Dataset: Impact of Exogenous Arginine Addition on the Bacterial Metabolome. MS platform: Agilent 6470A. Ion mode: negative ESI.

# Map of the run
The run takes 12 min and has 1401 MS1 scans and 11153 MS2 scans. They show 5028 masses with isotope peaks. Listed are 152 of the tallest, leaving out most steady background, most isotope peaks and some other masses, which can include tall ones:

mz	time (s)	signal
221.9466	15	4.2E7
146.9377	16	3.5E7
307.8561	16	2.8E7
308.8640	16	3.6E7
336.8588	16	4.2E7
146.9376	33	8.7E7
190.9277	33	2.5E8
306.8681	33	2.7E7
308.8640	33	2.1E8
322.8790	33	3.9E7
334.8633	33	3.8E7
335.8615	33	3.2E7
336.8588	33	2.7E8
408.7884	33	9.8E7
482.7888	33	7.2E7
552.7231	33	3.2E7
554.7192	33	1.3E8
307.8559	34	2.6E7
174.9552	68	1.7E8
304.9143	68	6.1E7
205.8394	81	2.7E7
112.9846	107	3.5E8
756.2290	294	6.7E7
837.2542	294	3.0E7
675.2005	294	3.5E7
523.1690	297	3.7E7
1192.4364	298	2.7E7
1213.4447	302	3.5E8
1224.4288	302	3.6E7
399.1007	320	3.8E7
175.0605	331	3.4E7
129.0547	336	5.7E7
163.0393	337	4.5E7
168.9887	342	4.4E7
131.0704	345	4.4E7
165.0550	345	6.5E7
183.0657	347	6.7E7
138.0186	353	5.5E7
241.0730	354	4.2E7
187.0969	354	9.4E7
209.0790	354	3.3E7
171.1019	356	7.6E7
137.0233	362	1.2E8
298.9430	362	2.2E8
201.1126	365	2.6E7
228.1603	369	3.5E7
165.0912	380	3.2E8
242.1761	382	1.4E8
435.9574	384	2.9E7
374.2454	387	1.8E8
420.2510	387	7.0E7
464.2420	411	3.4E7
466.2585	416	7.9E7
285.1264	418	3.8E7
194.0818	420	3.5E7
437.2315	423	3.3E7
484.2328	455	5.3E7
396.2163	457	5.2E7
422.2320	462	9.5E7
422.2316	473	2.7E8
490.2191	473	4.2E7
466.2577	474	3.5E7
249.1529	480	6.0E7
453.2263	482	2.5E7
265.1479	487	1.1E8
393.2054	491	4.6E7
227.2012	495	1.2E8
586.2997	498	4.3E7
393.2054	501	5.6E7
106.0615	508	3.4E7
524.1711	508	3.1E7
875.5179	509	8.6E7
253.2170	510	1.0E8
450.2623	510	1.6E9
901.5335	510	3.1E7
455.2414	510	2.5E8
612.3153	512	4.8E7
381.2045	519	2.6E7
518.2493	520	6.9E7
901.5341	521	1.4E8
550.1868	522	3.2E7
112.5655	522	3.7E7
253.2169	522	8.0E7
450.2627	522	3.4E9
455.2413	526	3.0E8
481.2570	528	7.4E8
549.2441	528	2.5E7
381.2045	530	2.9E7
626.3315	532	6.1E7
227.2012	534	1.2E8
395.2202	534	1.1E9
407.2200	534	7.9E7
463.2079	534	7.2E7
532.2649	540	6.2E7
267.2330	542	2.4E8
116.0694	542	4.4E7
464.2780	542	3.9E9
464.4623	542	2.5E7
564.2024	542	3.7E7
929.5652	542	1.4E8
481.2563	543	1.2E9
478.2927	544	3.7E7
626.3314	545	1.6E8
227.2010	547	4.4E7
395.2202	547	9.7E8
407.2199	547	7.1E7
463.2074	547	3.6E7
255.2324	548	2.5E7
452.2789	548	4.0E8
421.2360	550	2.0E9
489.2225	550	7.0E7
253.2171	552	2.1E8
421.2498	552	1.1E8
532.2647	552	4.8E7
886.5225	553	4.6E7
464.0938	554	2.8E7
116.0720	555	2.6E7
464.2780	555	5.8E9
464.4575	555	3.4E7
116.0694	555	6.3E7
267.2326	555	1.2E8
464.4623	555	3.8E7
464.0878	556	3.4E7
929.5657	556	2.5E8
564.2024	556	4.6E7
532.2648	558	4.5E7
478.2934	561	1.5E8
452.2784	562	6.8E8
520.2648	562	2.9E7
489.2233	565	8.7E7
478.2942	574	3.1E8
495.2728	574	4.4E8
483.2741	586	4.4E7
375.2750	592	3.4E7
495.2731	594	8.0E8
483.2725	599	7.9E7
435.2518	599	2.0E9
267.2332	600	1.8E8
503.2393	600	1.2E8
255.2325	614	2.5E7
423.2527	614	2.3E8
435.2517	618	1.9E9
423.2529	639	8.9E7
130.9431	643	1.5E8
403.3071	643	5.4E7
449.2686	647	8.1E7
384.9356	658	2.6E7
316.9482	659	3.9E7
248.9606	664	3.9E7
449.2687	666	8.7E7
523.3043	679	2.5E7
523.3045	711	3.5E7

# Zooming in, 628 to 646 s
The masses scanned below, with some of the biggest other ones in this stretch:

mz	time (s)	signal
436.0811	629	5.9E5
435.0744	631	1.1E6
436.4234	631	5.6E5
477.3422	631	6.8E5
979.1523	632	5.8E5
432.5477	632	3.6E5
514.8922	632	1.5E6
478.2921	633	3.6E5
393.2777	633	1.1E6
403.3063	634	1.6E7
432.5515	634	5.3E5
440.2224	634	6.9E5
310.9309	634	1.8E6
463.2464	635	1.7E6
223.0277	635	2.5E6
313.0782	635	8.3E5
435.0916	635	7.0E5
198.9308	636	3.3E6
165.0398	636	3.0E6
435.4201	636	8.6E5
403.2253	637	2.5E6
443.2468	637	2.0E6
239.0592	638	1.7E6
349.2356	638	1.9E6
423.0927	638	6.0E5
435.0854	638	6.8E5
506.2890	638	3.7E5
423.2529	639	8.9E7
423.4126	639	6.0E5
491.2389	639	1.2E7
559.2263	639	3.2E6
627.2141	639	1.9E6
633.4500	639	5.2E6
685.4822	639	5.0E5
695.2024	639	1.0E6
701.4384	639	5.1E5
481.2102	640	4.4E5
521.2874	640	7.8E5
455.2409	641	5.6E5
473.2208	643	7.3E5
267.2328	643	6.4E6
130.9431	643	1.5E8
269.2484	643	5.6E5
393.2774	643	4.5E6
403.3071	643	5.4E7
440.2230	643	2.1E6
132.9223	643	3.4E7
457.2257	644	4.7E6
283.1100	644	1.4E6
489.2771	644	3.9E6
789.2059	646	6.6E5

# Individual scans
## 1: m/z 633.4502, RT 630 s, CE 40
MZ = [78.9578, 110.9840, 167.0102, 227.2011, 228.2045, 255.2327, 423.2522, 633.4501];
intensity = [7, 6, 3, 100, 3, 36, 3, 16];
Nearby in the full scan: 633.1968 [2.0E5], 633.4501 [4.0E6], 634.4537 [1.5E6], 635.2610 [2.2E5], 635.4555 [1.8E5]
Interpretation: Ion C34H66O8P-, likely [M-H]- of C34H67O8P; structure open. Confidence 0.97. Class: Glycerophospholipids.
Chance of each structure for C34H67O8P [M-H]-:
- CCCCCCCCCCCCCCCC(=O)OCC(COP(=O)(O)OC)OC(=O)CCCCCCCCCCCCC 28%
- CCCCCCCCCCCCCCCC(=O)OC(COC(=O)CCCCCCCCCCCCC)COP(=O)(O)OC 22%
- not listed 50%
Peaks:
- 633.4501 C34H66O8P- (precursor)
- 255.2327 C16H31O2-
- 227.2011 C14H27O2-
- 110.9840 CH4O4P-
- 78.9578 O3P-

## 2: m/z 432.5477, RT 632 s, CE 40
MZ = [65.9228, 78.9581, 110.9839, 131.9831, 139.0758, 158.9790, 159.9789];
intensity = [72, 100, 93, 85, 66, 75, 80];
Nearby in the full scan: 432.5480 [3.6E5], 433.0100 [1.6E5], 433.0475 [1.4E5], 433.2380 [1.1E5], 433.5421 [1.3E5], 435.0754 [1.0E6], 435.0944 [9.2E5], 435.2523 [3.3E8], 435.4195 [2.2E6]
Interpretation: Likely inorganic or metal-containing ion. Confidence 0.65. The spectrum may be mixed.

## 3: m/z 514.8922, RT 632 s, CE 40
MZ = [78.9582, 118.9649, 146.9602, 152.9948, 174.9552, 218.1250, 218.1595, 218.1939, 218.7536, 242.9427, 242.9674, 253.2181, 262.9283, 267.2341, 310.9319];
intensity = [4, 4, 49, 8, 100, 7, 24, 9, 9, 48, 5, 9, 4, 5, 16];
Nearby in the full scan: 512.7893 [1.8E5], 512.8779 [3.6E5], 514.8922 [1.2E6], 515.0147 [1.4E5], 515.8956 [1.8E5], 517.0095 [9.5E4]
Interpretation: Likely inorganic or metal-containing ion. Confidence 0.80.

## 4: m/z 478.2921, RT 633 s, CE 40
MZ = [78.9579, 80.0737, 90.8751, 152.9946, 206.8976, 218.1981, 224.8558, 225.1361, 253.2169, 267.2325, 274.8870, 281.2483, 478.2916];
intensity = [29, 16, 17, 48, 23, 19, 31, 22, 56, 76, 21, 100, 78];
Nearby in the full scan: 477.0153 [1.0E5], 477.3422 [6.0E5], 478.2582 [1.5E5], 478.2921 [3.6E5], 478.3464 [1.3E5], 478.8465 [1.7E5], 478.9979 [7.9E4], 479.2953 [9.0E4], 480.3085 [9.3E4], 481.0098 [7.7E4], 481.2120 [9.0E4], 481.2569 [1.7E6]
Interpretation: Ion C23H45NO7P-, likely [M-H]- of C23H46NO7P; structure open. Confidence 0.94. Class: Glycerophospholipids. The spectrum may be mixed.
Peaks:
- 478.2916 C23H45NO7P- (precursor)
- 281.2483 C18H33O2-
- 267.2325 C17H31O2-
- 253.2169 C16H29O2-
- 152.9946 C3H6O5P-
- 78.9579 O3P-

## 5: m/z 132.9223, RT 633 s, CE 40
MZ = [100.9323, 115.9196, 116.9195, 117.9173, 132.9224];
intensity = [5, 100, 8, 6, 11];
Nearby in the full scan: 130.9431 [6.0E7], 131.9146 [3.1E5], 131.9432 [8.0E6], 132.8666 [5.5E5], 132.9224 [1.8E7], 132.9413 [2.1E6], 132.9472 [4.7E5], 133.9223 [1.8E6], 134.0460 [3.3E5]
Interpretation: Likely inorganic or metal-containing ion. A better scan would help confirm this. Confidence 0.71.

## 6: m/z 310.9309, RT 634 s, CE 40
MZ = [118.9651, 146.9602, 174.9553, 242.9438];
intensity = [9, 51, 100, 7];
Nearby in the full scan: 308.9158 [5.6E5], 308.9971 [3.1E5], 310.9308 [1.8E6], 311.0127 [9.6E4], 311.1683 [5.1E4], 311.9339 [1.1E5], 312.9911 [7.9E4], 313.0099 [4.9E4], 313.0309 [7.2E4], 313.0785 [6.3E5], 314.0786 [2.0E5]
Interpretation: Likely inorganic or metal-containing ion. Confidence 0.80.

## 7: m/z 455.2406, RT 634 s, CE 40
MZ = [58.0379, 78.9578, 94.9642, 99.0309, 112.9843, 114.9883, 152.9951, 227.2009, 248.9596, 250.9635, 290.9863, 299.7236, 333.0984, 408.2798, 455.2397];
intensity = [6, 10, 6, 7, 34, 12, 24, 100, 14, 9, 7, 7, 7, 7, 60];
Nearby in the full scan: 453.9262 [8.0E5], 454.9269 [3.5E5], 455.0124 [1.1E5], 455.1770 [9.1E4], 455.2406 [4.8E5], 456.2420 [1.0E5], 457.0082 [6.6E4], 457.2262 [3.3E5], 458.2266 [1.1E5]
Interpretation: The ion is C20H40O9P-. Confidence 0.96. Class: Glycerophospholipids. A better scan would help confirm this. The spectrum may be mixed.
Peaks:
- 455.2397 C20H40O9P- (precursor)
- 227.2009 C14H27O2-
- 152.9951 C3H6O5P-
- 78.9578 O3P-

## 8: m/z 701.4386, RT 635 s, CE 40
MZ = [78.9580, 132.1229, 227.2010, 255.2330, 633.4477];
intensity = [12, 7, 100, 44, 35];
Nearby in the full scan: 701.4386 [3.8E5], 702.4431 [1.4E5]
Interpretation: Comes out with scan 1, and together they fit one molecule, C34H67O8P, as [M-H]- there and [M-H+HCOONa]- here. Without that clue: Tentative formulas, best first: C37H66O10P- 0.58. Top candidate: [M-H]- of C37H67O10P. Assuming C37H66O10P-: fragment formulas: 255.2330 C16H31O2-, 227.2010 C14H27O2-, 78.9580 O3P-.

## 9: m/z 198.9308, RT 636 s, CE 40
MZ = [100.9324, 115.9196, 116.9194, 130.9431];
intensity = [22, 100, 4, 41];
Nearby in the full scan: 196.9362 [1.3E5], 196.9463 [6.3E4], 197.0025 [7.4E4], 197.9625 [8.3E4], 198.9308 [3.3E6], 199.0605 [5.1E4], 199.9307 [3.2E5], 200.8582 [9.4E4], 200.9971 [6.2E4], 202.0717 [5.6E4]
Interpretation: Likely inorganic or metal-containing ion. Confidence 0.80.

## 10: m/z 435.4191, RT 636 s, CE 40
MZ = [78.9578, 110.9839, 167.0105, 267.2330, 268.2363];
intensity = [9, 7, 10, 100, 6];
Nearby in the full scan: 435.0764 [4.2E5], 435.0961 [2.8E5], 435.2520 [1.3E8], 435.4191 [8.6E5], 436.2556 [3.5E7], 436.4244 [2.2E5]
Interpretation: Tentative formulas, best first: C29H55O2- 0.81. Top candidate: [M-H]- of C29H56O2. The spectrum may be mixed.

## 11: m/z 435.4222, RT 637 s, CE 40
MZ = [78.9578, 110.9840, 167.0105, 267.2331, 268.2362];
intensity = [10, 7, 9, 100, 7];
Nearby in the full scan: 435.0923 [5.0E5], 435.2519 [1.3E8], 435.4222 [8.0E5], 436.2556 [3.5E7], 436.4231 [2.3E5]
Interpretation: Tentative formulas, best first: C29H55O2- 0.52. Top candidate: [M-H]- of C29H56O2. The spectrum may be mixed.

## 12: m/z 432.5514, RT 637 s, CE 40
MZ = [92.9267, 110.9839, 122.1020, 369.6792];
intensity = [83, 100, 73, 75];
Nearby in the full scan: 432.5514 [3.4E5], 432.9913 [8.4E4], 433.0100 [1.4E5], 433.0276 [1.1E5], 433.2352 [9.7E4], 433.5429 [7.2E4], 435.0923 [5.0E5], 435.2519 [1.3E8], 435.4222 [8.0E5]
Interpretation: Likely inorganic or metal-containing ion. Confidence 0.65. The spectrum may be mixed.

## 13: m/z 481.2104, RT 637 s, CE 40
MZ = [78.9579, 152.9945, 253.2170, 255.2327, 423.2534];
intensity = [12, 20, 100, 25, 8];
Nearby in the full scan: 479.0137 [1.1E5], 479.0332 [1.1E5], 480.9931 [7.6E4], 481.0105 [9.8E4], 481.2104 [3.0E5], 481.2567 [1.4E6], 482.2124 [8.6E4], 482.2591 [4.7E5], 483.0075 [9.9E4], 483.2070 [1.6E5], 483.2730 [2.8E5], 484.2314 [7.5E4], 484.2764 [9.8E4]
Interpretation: Tentative formulas, best first: C24H34ClN2O6- 0.12. The spectrum may be mixed.

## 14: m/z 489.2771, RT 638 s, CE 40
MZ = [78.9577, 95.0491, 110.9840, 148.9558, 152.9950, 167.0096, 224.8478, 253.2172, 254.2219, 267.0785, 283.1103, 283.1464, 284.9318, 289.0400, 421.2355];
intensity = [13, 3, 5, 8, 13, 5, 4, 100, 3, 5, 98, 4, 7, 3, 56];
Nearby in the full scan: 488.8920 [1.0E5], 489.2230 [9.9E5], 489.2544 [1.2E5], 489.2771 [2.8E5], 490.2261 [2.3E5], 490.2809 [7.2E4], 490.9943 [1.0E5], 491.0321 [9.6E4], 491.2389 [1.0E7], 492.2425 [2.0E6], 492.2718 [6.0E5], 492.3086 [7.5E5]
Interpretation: Tentative composition C28H42O5P-. Confidence 0.67. The spectrum may be mixed.
Peaks:
- 283.1464 C15H24O3P-
- 283.1103 C14H20O4P-
- 253.2172 C16H29O2-
- 167.0096 C4H8O5P-
- 152.9950 C3H6O5P-
- 110.9840 CH4O4P-
- 78.9577 O3P-

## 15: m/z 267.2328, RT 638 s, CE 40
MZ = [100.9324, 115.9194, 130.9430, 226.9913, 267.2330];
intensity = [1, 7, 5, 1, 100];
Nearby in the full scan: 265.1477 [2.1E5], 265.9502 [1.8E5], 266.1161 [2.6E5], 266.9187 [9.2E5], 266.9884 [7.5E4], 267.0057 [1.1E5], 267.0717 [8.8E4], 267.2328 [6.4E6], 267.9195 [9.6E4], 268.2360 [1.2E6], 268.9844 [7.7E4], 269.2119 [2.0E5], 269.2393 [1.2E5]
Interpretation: The ion is C17H31O2-. May be an in-source fragment.

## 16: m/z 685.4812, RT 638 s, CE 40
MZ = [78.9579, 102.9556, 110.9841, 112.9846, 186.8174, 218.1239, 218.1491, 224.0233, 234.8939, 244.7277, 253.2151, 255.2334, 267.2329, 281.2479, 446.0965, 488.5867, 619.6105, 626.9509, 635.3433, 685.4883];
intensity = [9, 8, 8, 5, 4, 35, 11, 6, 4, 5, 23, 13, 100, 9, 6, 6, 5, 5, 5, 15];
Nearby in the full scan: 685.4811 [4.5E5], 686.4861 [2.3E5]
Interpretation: Ion C38H70O8P-, likely [M-H]- of C38H71O8P; structure open. Confidence 0.90. Class: Glycerophospholipids.
Chance of each structure for C38H71O8P [M-H]-:
- CCCCCCCC=CCCCCCCCC(=O)OCC(COP(=O)(O)OC)OC(=O)CCCCCCCC=CCCCCCCC 11%
- CCCCCCC=CCCCCCCCC(=O)OCC(COP(=O)(O)OCC)OC(=O)CCCCCCCC=CCCCCCCC 6%
- not listed 83%
Peaks:
- 281.2479 C18H33O2-
- 267.2329 C17H31O2-
- 255.2334 C16H31O2-
- 253.2151 C16H29O2-
- 110.9841 CH4O4P-
- 78.9579 O3P-

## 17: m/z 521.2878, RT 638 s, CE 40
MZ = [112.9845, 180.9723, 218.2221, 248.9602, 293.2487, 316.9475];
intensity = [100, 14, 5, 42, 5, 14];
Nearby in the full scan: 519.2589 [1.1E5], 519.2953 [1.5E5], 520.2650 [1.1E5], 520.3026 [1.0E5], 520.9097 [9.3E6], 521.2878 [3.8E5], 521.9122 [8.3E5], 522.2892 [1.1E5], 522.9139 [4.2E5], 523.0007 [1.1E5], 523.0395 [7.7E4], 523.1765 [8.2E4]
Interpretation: Tentative composition C25H46O9P-. Some main peaks are unassigned, so the spectrum may be mixed. The spectrum may be mixed.

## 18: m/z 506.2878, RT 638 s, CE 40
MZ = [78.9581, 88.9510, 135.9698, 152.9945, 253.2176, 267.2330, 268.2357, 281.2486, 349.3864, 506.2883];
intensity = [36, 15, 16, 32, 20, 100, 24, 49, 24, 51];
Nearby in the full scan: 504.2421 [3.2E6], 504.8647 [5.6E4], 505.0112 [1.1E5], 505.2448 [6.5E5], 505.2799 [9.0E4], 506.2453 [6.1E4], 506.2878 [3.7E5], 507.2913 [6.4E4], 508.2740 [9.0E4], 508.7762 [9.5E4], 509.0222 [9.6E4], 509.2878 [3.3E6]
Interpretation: Ion C24H45NO8P-, likely [M-H]- of C24H46NO8P; structure open. Confidence 0.81. Class: Glycerophospholipids.
Chance of each structure for C24H46NO8P [M-H]-:
- CCCCCCCC=CCCCCCCCC(=O)OCC(O)COP(=O)(O)OCCNC(C)=O 13%
- CCCCCCCC=CCCCCCCCC(=O)NCCOP(=O)(O)OCC(O)COC(C)=O 5%
- not listed 82%
Peaks:
- 506.2883 C24H45NO8P- (precursor)
- 281.2486 C18H33O2-
- 267.2330 C17H31O2-
- 253.2176 C16H29O2-
- 152.9945 C3H6O5P-
- 78.9581 O3P-

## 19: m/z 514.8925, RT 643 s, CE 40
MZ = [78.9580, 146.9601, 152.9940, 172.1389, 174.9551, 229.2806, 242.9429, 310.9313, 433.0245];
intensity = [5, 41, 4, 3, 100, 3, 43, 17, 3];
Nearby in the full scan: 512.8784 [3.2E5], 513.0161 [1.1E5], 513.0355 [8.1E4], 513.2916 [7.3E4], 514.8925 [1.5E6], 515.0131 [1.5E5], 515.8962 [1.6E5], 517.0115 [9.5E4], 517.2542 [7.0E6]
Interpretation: Likely inorganic or metal-containing ion. A better scan would help confirm this. Confidence 0.78.

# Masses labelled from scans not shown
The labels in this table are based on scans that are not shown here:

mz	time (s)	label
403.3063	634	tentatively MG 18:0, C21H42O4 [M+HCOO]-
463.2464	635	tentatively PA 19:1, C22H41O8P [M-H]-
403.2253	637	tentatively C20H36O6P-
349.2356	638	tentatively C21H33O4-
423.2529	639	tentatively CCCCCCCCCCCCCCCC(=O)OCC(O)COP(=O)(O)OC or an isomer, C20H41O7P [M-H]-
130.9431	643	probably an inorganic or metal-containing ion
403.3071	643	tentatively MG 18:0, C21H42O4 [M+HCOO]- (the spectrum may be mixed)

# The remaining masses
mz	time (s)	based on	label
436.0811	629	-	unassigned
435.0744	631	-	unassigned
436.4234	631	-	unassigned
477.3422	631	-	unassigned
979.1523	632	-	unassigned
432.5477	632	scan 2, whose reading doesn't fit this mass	unassigned
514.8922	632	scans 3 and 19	probably an inorganic or metal-containing ion
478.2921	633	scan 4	probably C23H46NO7P [M-H]- (the spectrum may be mixed)
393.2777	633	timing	probably [M+Cl]- of the molecule that gives 403.3063 (tentatively MG 18:0)
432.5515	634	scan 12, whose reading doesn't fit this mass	unassigned
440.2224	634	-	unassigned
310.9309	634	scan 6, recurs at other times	probably an inorganic or metal-containing ion (perhaps background, or a peak's tail)
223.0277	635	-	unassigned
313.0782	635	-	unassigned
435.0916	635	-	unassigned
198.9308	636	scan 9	probably an inorganic or metal-containing ion
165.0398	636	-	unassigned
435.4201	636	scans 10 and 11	unassigned
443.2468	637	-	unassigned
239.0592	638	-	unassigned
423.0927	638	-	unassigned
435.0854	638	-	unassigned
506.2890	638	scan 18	probably C24H46NO8P [M-H]-
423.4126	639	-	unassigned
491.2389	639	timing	probably [M-H+HCOONa]- of the molecule that gives 423.2529 (tentatively CCCCCCCCCCCCCCCC(=O)OCC(O)COP(=O)(O)OC or an isomer)
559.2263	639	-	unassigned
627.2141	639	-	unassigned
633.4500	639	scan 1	probably C34H67O8P [M-H]-
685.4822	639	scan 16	probably C38H71O8P [M-H]-
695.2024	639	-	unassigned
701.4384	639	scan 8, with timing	probably [M-H+HCOONa]- of the molecule that gives 633.4500 (C34H67O8P)
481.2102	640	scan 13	unassigned
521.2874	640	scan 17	tentatively C25H46O9P- (the spectrum may be mixed)
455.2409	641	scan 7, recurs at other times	probably C20H40O9P- (the spectrum may be mixed) (perhaps background, or a peak's tail)
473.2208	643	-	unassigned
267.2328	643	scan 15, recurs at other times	probably C17H31O2- (perhaps background, or a peak's tail)
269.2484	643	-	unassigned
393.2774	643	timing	probably [M+Cl]- of the molecule that gives 403.3071 (tentatively MG 18:0)
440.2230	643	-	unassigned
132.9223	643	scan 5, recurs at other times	probably an inorganic or metal-containing ion (perhaps background, or a peak's tail)
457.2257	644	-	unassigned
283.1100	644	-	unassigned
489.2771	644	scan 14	tentatively C28H42O5P- (the spectrum may be mixed)
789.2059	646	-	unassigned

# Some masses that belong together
- At 634 s, 2 masses probably come from one molecule, tentatively MG 18:0 (C21H42O4): 403.3063 [M+HCOO]- and 393.2777 [M+Cl]-.
- At 639 s, 2 masses probably come from one molecule, tentatively CCCCCCCCCCCCCCCC(=O)OCC(O)COP(=O)(O)OC or an isomer (C20H41O7P): 423.2529 [M-H]- and 491.2389 [M-H+HCOONa]-.
- At 639 s, 2 masses probably come from one molecule, C34H67O8P: 633.4500 [M-H]- and 701.4384 [M-H+HCOONa]-.
- At 643 s, 2 masses probably come from one molecule, tentatively MG 18:0 (C21H42O4): 403.3071 [M+HCOO]- and 393.2774 [M+Cl]-.